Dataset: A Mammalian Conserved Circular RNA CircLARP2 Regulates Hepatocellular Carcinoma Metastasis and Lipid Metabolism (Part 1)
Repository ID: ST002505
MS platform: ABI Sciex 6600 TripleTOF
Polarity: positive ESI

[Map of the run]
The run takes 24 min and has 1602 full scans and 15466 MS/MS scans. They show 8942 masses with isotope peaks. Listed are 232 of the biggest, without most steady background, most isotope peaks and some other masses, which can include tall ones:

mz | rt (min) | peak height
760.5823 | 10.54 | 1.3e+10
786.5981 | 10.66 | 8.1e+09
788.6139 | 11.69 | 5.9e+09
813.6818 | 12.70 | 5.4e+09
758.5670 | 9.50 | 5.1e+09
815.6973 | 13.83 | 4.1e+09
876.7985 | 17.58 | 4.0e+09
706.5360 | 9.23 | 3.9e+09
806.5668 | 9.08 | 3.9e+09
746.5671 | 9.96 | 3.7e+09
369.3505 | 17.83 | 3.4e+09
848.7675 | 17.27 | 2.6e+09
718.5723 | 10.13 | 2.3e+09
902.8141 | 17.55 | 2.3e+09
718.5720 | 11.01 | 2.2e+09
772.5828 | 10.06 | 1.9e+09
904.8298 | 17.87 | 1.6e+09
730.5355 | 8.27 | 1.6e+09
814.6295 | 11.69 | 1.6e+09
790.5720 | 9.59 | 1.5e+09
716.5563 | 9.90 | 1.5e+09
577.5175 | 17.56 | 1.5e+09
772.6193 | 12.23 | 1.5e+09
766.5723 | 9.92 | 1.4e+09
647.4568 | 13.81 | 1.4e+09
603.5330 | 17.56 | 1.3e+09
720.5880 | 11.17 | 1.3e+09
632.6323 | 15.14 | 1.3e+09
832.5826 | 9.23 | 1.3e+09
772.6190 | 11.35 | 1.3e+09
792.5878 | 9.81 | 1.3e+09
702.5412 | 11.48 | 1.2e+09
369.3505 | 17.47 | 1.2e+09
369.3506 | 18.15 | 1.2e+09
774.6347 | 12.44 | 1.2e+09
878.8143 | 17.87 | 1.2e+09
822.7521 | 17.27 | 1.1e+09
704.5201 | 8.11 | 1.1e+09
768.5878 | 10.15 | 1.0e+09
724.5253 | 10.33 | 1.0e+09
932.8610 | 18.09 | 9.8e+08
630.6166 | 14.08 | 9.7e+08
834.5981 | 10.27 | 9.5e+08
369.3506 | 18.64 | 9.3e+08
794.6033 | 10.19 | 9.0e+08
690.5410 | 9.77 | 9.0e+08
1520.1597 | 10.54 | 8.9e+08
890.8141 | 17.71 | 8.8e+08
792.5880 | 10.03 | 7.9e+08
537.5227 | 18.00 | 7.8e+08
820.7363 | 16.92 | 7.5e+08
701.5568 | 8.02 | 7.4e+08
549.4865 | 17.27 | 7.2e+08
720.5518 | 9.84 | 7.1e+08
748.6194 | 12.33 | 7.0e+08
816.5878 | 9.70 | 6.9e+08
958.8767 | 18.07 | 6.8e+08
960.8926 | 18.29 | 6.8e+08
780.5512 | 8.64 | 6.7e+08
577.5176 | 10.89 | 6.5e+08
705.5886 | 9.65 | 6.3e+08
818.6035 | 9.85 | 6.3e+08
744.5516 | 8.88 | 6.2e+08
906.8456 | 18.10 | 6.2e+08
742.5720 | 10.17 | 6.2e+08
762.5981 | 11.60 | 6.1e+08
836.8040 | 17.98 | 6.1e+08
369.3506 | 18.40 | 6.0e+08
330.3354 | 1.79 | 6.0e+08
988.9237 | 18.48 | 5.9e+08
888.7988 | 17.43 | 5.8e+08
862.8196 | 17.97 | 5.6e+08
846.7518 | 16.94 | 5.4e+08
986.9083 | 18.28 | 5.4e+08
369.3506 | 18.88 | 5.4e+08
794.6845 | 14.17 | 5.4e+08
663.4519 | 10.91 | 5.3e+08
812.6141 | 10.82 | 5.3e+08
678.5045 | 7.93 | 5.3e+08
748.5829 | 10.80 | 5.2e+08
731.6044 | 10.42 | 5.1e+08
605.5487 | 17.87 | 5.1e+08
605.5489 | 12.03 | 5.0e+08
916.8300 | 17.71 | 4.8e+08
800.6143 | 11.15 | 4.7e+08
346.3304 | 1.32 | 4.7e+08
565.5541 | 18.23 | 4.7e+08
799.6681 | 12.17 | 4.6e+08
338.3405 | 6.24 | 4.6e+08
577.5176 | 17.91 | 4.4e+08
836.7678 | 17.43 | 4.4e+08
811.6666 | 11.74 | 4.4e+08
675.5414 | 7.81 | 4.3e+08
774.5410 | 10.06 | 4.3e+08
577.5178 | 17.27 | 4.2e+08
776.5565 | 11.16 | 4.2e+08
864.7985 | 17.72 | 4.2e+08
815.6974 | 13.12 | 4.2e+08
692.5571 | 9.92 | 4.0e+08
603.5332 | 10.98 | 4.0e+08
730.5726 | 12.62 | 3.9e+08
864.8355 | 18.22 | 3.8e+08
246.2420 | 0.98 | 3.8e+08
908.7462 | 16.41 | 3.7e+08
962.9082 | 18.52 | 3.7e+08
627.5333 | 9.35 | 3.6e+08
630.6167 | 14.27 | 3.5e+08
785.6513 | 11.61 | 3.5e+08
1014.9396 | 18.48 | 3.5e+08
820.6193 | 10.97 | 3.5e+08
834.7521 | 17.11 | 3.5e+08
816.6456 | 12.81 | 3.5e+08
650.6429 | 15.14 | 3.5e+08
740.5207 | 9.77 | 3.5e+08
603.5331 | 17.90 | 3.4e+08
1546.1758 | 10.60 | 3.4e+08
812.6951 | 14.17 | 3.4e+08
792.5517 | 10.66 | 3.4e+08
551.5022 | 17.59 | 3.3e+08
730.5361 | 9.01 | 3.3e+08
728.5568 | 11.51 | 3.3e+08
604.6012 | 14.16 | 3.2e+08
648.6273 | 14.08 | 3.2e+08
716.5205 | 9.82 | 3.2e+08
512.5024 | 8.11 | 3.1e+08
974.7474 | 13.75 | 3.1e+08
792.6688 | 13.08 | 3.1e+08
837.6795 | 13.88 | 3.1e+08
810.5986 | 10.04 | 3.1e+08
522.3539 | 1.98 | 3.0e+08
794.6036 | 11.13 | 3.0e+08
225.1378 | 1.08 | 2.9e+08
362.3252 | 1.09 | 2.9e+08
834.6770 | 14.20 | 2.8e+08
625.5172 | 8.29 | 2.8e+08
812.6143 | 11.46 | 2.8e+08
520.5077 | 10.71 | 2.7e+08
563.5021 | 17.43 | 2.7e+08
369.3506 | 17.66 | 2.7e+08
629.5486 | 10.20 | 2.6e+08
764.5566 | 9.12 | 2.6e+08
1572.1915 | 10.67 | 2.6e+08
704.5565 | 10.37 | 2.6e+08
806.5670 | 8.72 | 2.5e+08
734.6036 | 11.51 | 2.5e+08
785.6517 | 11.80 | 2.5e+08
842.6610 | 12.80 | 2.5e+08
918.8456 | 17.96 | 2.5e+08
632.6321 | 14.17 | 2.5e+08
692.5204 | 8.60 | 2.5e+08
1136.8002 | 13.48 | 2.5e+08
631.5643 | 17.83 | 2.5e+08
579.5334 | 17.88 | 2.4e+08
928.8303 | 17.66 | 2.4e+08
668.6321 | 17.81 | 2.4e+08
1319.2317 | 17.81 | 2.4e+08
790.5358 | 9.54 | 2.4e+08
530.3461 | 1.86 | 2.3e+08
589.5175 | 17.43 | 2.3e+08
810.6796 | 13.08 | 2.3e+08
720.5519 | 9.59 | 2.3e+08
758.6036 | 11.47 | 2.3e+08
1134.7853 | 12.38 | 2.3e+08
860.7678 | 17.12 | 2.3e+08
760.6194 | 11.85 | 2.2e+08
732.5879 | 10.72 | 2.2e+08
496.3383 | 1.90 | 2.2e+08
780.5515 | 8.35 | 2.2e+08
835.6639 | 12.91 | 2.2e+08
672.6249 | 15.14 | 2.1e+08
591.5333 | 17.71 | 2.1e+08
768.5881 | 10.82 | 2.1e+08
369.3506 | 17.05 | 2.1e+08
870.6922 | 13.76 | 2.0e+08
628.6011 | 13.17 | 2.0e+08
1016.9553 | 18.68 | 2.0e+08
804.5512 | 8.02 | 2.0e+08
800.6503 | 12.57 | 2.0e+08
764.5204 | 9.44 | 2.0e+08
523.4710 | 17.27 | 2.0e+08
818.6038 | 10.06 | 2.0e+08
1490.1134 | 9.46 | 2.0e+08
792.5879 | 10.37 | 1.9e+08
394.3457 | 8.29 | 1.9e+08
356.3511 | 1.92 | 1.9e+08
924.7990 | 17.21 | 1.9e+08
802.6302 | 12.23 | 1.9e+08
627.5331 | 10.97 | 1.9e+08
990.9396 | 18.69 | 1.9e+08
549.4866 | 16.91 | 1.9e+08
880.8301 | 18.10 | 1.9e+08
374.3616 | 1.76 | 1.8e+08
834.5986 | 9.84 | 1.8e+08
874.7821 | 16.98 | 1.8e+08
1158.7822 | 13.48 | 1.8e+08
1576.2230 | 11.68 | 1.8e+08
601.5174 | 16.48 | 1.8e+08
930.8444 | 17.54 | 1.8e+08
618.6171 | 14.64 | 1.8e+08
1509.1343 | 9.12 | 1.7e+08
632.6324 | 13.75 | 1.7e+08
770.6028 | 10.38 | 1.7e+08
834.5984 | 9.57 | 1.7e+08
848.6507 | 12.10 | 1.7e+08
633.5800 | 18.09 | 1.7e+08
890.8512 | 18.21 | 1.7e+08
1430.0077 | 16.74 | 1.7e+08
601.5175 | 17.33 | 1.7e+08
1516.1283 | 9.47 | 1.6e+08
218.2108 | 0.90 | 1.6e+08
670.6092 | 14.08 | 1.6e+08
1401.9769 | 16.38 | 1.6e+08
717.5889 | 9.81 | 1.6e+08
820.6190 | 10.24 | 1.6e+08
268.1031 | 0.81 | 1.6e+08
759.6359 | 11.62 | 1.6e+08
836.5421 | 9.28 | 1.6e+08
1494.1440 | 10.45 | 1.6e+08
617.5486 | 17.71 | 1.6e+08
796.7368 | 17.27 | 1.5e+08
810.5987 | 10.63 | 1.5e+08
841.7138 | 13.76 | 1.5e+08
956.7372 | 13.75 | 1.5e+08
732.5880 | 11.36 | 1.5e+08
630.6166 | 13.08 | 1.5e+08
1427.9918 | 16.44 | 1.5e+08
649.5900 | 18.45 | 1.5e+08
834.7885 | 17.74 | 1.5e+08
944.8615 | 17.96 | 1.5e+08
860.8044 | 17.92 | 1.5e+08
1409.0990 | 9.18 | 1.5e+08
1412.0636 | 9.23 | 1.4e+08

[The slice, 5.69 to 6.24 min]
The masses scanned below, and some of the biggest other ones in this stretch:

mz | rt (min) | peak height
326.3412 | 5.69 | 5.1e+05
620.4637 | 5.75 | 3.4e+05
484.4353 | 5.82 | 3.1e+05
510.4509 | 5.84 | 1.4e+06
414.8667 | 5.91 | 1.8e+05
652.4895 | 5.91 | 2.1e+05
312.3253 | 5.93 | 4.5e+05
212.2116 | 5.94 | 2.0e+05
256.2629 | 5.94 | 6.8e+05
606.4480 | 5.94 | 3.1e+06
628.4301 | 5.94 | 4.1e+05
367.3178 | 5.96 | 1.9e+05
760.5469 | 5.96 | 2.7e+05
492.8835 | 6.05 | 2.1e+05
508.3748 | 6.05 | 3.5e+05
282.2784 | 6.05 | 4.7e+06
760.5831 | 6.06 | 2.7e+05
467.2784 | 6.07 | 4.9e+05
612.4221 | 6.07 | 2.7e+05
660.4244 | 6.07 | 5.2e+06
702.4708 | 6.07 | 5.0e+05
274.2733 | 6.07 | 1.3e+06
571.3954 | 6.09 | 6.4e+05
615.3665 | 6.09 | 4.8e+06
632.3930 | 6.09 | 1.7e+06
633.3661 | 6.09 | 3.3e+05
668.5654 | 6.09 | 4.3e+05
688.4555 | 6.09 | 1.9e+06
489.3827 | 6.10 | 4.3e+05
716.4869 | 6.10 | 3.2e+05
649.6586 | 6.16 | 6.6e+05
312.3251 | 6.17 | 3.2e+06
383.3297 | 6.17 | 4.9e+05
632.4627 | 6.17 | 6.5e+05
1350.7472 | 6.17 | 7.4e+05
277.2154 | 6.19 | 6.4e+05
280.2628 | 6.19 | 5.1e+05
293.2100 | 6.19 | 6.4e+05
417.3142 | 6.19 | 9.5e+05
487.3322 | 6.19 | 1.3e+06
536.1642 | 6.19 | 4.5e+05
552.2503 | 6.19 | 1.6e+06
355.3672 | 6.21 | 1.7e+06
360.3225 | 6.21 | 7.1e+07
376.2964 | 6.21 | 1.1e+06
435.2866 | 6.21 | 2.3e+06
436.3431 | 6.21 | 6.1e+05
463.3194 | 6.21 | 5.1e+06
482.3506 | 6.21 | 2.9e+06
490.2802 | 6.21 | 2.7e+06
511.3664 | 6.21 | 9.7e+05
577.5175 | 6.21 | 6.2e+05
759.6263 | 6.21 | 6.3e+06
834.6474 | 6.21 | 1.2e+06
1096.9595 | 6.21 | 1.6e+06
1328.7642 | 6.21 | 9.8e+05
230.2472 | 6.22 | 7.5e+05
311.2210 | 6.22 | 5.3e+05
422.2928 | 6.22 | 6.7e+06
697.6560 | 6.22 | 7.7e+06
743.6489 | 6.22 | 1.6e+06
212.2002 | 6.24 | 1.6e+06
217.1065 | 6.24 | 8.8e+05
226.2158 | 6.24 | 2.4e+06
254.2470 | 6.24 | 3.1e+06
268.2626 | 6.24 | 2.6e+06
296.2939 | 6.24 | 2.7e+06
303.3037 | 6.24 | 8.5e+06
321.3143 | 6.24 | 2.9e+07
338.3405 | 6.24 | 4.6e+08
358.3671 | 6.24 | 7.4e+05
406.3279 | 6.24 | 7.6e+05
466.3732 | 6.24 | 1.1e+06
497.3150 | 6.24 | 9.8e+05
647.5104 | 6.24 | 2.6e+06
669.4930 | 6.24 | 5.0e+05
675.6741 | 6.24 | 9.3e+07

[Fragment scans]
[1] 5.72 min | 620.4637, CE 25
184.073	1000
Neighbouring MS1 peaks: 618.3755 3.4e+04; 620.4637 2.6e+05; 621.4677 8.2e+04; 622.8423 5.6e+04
Lipid PC O-25:1 (C33H66NO7P, [M+H]+); chains and positions are not fixed. (p = 0.93).
Assigned peaks: 184.073 C5H15NO4P+

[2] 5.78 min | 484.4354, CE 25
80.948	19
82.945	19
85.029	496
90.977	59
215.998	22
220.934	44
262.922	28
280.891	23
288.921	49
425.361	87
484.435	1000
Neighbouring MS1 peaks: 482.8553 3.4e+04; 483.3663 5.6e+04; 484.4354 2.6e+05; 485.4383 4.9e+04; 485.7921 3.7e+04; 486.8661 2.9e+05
Composition C29H58NO4+; not identified further. (p = 0.99).
Assigned peaks: 85.029 C4H5O2+; 484.435 C29H58NO4+ (precursor)

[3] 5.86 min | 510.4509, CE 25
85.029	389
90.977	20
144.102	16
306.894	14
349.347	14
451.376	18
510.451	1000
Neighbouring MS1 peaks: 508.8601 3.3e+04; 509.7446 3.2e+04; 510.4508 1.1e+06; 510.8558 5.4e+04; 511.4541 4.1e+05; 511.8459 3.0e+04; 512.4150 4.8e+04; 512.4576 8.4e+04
CAR 24:1, C31H59NO4, [M+H]+; acylcarnitine by its class-specific fragments. Double-bond position and branching are not determined.
Assigned peaks: 85.029 C4H5O2+; 144.102 C7H14NO2+; 510.451 C31H60NO4+ (precursor)

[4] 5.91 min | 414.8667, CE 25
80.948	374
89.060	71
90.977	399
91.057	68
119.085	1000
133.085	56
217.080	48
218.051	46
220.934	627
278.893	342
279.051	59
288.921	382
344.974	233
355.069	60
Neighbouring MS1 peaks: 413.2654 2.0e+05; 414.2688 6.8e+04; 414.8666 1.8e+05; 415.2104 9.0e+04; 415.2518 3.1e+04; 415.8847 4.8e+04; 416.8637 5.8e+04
Reads as inorganic or metal-containing ion. (p = 0.80)

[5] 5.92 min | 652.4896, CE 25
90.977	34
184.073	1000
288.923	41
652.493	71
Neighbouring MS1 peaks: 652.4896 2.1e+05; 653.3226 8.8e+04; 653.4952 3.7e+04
Tentative composition C34H71NO8P+. (p = 0.51).
Assigned peaks: 184.073 C5H15NO4P+; 652.493 C34H71NO8P+ (precursor)

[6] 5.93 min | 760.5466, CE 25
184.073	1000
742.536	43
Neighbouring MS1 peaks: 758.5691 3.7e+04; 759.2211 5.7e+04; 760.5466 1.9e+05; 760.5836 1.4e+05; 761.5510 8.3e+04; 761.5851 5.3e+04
Ion C41H79NO9P+, likely [M+H]+ of C41H78NO9P; structure open. (p = 0.99).
Assigned peaks: 184.073 C5H15NO4P+; 742.536 C41H77NO8P+ (H2O lost)

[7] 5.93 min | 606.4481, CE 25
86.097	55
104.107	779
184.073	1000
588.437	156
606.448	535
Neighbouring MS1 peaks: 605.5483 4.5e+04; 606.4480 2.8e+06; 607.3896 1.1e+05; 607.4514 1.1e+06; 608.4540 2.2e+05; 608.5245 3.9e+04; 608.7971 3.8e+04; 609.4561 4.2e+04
LPC 24:1, C32H64NO7P, [M+H]+; lysophosphatidylcholine by its class-specific fragments.
Assigned peaks: 86.097 C5H12N+; 104.107 C5H14NO+; 184.073 C5H15NO4P+; 606.448 C32H65NO7P+ (precursor)

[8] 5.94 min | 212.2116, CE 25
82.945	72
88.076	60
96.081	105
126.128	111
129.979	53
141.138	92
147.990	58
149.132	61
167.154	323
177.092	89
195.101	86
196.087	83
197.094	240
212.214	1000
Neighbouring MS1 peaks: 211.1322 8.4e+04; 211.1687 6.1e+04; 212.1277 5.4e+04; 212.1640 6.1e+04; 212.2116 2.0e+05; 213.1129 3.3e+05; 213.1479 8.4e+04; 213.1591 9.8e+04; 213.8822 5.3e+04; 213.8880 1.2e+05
Tentative composition C12H26N3+. The call may need more than this one scan.

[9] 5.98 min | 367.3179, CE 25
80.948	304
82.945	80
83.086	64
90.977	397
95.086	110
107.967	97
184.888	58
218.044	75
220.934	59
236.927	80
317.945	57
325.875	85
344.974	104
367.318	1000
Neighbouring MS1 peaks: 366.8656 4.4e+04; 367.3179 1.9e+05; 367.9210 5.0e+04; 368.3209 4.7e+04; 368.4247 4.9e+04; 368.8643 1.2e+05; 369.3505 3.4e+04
Small ions: 95.086 C7H11+, 83.086 C6H11+.

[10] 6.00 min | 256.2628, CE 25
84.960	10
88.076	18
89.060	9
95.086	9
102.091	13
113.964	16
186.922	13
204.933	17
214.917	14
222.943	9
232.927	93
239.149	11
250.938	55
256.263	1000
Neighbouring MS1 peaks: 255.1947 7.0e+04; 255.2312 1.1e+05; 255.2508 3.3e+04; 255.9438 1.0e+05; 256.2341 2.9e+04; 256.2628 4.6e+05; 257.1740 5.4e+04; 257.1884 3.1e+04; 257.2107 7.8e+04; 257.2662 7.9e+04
Tentative composition C16H34NO+. The call may need more than this one scan.

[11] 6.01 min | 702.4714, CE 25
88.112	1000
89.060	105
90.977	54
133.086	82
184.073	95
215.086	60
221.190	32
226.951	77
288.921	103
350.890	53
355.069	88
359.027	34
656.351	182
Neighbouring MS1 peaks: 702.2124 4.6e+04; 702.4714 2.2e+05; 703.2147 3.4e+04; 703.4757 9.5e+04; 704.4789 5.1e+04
Small ions: 133.086 C6H13O3+, 89.060 C4H9O2+, 88.112 C5H14N+.

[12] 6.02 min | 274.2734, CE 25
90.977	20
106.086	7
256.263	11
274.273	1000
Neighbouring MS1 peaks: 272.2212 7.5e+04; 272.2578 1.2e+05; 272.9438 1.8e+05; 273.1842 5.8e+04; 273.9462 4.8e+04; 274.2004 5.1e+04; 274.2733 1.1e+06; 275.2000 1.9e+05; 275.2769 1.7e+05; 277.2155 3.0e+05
Composition C16H36NO2+; not identified further.

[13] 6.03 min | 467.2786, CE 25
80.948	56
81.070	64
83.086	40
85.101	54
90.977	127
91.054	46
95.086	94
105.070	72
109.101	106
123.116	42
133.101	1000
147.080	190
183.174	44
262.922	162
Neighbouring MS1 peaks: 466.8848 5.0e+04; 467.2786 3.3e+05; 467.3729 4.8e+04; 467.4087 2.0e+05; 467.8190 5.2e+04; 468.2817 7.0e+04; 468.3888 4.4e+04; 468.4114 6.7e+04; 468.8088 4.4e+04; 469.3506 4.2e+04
Tentative formulas, best first: C29H39O5+ 0.61. If C29H39O5+: fragment formulas: 183.174 C12H23O+, 147.080 C10H11O+, 133.101 C10H13+, 123.116 C9H15+, 109.101 C8H13+, 105.070 C8H9+, 95.086 C7H11+, 91.054 C7H7+, 85.101 C6H13+, 81.070 C6H9+.

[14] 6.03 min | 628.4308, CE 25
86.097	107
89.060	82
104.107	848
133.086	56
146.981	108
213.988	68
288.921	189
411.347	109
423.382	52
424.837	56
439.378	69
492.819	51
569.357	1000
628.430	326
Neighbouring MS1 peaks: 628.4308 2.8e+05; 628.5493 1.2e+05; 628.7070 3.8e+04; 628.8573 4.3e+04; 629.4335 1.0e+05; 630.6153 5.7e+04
Appears at about the same time as scan 7, and the two masses fit one molecule, C32H64NO7P, as [M+H]+ there and [M+Na]+ here. Probably LPC 24:1, C32H64NO7P, as [M+Na]+. (p = 0.84).
Assigned peaks: 86.097 C5H12N+; 104.107 C5H14NO+; 146.981 C2H5NaO4P+; 411.347 C25H47O4+; 439.378 C27H51O4+; 569.357 C29H55NaO7P+ (C3H9N lost); 628.430 C32H64NNaO7P+ (precursor)

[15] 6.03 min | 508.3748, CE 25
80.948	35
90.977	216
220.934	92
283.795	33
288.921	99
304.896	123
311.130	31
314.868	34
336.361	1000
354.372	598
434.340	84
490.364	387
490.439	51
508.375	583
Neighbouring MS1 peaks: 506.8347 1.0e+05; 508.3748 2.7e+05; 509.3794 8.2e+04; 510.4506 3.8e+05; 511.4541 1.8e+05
Tentative composition C26H55NO6P+.

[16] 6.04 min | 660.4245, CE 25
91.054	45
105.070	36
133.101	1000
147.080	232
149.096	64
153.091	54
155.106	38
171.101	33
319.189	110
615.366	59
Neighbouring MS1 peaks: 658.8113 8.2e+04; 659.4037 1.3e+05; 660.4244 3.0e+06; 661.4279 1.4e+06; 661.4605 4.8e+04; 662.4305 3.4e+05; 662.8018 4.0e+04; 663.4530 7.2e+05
Small ions: 149.096 C10H13O+, 147.080 C10H11O+, 133.101 C10H13+.

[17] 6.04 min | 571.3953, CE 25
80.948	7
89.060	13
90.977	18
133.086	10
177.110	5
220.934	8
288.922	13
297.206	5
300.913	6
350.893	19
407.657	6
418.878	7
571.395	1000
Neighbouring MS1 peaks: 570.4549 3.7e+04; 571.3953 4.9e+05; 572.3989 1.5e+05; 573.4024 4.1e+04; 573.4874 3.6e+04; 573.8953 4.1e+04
Tentative composition C33H56NaO6+. The call may need more than this one scan.

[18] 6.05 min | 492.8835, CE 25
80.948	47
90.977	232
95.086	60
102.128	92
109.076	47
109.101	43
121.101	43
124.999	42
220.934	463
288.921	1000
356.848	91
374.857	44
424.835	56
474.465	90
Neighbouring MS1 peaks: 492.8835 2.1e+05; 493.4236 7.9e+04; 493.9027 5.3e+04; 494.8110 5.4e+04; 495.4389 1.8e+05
Reads as inorganic or metal-containing ion. (p = 0.80)

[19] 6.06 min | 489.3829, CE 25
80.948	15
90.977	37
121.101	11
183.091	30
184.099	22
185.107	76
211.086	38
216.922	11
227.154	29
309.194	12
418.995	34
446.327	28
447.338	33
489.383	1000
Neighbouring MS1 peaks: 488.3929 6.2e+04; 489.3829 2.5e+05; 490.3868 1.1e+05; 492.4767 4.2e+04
Neutral losses: C3H6 to 447.338. Small ions: 121.101 C9H13+.

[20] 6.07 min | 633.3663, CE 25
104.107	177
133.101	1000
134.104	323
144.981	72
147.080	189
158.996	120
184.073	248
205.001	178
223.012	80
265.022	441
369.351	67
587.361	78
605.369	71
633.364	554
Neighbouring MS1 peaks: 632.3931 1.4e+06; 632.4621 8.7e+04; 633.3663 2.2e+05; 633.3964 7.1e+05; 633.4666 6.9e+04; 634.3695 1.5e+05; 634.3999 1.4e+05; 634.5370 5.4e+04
Small ions: 133.101 C10H13+, 104.107 C5H14NO+. The spectrum may be mixed.

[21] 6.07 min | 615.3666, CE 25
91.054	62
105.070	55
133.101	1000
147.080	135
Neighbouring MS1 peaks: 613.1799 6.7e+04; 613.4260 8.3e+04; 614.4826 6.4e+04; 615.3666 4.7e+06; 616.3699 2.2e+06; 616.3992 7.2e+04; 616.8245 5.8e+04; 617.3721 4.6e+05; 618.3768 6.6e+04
Tentative formulas, best first: C39H51O6+ 0.82. The first would be C39H50O6 as [M+H]+. If C39H51O6+: fragments: 147.080 C10H11O+, 133.101 C10H13+, 105.070 C8H9+, 91.054 C7H7+.

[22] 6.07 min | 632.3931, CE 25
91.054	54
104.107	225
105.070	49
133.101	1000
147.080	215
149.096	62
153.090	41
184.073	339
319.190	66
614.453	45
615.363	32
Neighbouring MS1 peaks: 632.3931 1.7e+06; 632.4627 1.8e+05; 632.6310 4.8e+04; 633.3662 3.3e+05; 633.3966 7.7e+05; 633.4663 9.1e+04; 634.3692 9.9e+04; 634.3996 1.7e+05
Tentative formulas, best first: C39H54NO6+ 0.85. If C39H54NO6+: peaks explained: 319.190 C19H27O4+, 153.090 C9H13O2+, 149.096 C10H13O+, 147.080 C10H11O+, 133.101 C10H13+, 105.070 C8H9+, 91.054 C7H7+.

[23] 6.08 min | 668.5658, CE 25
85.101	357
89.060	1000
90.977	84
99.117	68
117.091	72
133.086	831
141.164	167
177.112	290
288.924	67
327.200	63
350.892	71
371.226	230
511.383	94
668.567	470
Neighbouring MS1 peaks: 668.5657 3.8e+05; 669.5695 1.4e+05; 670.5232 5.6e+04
Ion C36H78NO9+, likely [M+NH4]+ of C36H74O9; structure open. (p = 0.85).
Assigned peaks: 85.101 C6H13+; 99.117 C7H15+; 117.091 C6H13O2+; 141.164 C10H21+; 511.383 C26H55O9+; 668.567 C36H78NO9+ (precursor)
Chance of each structure for C36H74O9 [M+NH4]+: CCCCCCCCCCOCCOCCOCCOCCOCCOCCOCCOCCOCCCCCCCCCC 26%; CCCCCCCCCCCCCCCCCCCCOCCOCCOCCOCCOCCOCCOCCOCCO (in silico) 7%; other 67%

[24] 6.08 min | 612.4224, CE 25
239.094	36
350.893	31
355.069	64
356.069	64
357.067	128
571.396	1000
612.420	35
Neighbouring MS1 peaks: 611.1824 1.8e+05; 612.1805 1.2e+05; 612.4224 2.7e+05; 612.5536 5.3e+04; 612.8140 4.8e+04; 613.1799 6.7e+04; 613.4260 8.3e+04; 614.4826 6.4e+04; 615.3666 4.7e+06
Tentative formulas, best first: C30H63NO9P+ 0.65. The first would be C30H62NO9P as [M+H]+.

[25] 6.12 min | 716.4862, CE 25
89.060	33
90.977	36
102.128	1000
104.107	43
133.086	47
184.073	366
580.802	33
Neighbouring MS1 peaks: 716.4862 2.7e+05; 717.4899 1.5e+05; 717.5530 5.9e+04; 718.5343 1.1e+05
Small ions: 102.128 C6H16N+. Tentative formulas, best first: C37H70N3O8S+ 0.50.

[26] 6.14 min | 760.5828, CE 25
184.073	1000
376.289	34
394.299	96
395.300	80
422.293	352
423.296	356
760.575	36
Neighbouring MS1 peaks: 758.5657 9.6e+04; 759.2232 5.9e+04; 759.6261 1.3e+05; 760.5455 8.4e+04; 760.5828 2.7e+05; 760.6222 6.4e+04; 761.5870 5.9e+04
Lipid: PC 34:1 (C42H82NO8P, [M+H]+).
Assigned peaks: 184.073 C5H15NO4P+

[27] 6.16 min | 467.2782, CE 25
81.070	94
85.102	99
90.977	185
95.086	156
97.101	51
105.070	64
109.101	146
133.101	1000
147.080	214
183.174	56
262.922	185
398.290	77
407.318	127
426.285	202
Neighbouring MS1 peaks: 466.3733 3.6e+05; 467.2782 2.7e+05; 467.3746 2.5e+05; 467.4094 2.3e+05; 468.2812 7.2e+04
Tentative formulas, best first: C29H39O5+ 0.73. If C29H39O5+: peaks explained: 183.174 C12H23O+, 147.080 C10H11O+, 133.101 C10H13+, 109.101 C8H13+, 105.070 C8H9+, 97.101 C7H13+, 95.086 C7H11+, 85.102 C6H13+, 81.070 C6H9+. The spectrum may be mixed.

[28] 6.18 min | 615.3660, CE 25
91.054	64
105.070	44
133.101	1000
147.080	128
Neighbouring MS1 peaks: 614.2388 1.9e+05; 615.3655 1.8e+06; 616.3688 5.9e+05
Small ions: 147.080 C10H11O+, 133.101 C10H13+, 91.054 C7H7+.

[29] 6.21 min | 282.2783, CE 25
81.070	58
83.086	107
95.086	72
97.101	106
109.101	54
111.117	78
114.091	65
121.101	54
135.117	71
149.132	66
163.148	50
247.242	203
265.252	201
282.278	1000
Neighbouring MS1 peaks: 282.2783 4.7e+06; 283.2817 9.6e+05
A weak lead: FA 18:1 amide, C18H35NO, [M+H]+. (p = 0.63).
Assigned peaks: 81.070 C6H9+; 83.086 C6H11+; 95.086 C7H11+; 97.101 C7H13+; 109.101 C8H13+; 111.117 C8H15+; 114.091 C6H12NO+; 121.101 C9H13+; 135.117 C10H15+; 149.132 C11H17+; 247.242 C18H31+ (H2O + NH3 lost); 265.252 C18H33O+ (NH3 lost); 282.278 C18H36NO+ (precursor)

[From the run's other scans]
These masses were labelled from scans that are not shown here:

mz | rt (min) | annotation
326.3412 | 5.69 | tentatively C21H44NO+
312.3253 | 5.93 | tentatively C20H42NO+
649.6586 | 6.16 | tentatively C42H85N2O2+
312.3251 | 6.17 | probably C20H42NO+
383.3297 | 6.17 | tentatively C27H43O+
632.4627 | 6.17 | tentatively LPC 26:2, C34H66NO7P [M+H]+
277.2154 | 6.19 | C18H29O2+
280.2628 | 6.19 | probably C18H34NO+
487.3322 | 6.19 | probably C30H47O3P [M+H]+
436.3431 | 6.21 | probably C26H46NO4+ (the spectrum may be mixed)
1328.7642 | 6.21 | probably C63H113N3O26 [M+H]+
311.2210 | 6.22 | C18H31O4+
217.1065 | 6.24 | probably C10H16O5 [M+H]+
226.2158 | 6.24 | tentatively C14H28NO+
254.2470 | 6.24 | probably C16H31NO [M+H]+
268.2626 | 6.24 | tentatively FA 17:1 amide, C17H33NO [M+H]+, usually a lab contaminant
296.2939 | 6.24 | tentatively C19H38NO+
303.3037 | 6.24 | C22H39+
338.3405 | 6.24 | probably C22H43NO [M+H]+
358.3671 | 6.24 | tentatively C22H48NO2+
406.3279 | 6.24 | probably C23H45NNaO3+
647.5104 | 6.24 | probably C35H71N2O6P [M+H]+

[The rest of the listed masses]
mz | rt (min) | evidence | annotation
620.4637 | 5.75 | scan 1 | PC O-25:1, C33H66NO7P [M+H]+
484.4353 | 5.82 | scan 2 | C29H58NO4+
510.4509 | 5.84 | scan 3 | CAR 24:1, C31H59NO4 [M+H]+
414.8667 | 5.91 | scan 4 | probably an inorganic or metal-containing ion
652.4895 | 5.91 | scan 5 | tentatively C34H71NO8P+
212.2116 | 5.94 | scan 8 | tentatively C12H26N3+
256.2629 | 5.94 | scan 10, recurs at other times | tentatively C16H34NO+ (perhaps background, or a peak's tail)
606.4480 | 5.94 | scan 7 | LPC 24:1, C32H64NO7P [M+H]+
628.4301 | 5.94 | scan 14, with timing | probably [M+Na]+ of the molecule that gives 606.4480 (LPC 24:1)
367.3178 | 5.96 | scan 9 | not assigned
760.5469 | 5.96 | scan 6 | probably C41H78NO9P [M+H]+
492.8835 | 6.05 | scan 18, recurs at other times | probably an inorganic or metal-containing ion (perhaps background, or a peak's tail)
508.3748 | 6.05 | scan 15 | tentatively C26H55NO6P+
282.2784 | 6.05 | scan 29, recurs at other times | tentatively FA 18:1 amide, C18H35NO [M+H]+, usually a lab contaminant (perhaps background, or a peak's tail)
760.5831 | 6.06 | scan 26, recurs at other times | PC 34:1, C42H82NO8P [M+H]+ (perhaps background, or a peak's tail)
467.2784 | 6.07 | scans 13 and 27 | not assigned
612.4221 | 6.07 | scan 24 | not assigned
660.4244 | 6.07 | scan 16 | not assigned
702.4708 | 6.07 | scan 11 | not assigned
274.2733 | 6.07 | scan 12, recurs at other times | probably C16H36NO2+ (perhaps background, or a peak's tail)
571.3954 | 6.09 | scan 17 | tentatively C33H56NaO6+
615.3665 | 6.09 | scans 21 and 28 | not assigned
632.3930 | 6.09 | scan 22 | not assigned
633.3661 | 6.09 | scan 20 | not assigned
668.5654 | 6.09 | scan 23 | probably C36H74O9 [M+NH4]+
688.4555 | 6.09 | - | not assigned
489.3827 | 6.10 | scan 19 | not assigned
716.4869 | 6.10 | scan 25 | not assigned
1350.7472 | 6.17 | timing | probably [M+Na]+ of the molecule that gives 1328.7642 (C63H113N3O26)
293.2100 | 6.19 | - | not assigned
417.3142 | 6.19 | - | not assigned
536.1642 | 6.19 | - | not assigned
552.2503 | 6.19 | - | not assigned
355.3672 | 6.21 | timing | probably [M+NH4]+ of the molecule that gives 338.3405 (C22H43NO)
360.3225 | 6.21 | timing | probably [M+Na]+ of the molecule that gives 338.3405 (C22H43NO)
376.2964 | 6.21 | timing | probably [M+K]+ of the molecule that gives 338.3405 (C22H43NO)
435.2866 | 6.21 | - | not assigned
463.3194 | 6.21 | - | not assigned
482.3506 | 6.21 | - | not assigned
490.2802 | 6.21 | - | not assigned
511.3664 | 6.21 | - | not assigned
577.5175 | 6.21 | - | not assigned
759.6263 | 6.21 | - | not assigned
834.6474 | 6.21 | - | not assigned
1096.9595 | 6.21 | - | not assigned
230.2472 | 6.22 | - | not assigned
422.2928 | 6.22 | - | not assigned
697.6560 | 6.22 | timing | probably [2M+Na]+ of the molecule that gives 338.3405 (C22H43NO)
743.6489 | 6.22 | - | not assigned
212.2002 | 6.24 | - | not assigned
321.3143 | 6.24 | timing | probably [M+H-NH3]+ of the molecule that gives 338.3405 (C22H43NO)
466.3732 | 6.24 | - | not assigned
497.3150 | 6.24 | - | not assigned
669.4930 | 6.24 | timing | probably [M+Na]+ of the molecule that gives 647.5104 (C35H71N2O6P)
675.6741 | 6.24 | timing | probably [2M+H]+ of the molecule that gives 338.3405 (C22H43NO)

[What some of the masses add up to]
- At 5.94 min, 2 masses probably come from one molecule, LPC 24:1 (C32H64NO7P): 606.4480 [M+H]+ and 628.4301 [M+Na]+.
- At 6.21 min, 2 masses probably come from one molecule, C63H113N3O26: 1328.7642 [M+H]+ and 1350.7472 [M+Na]+.
- At 6.24 min, 7 masses probably come from one molecule, C22H43NO: 338.3405 [M+H]+, 360.3225 [M+Na]+, 355.3672 [M+NH4]+, 376.2964 [M+K]+, 675.6741 [2M+H]+, 697.6560 [2M+Na]+ and 321.3143 [M+H-NH3]+.
- At 6.24 min, 2 masses probably come from one molecule, C35H71N2O6P: 647.5104 [M+H]+ and 669.4930 [M+Na]+.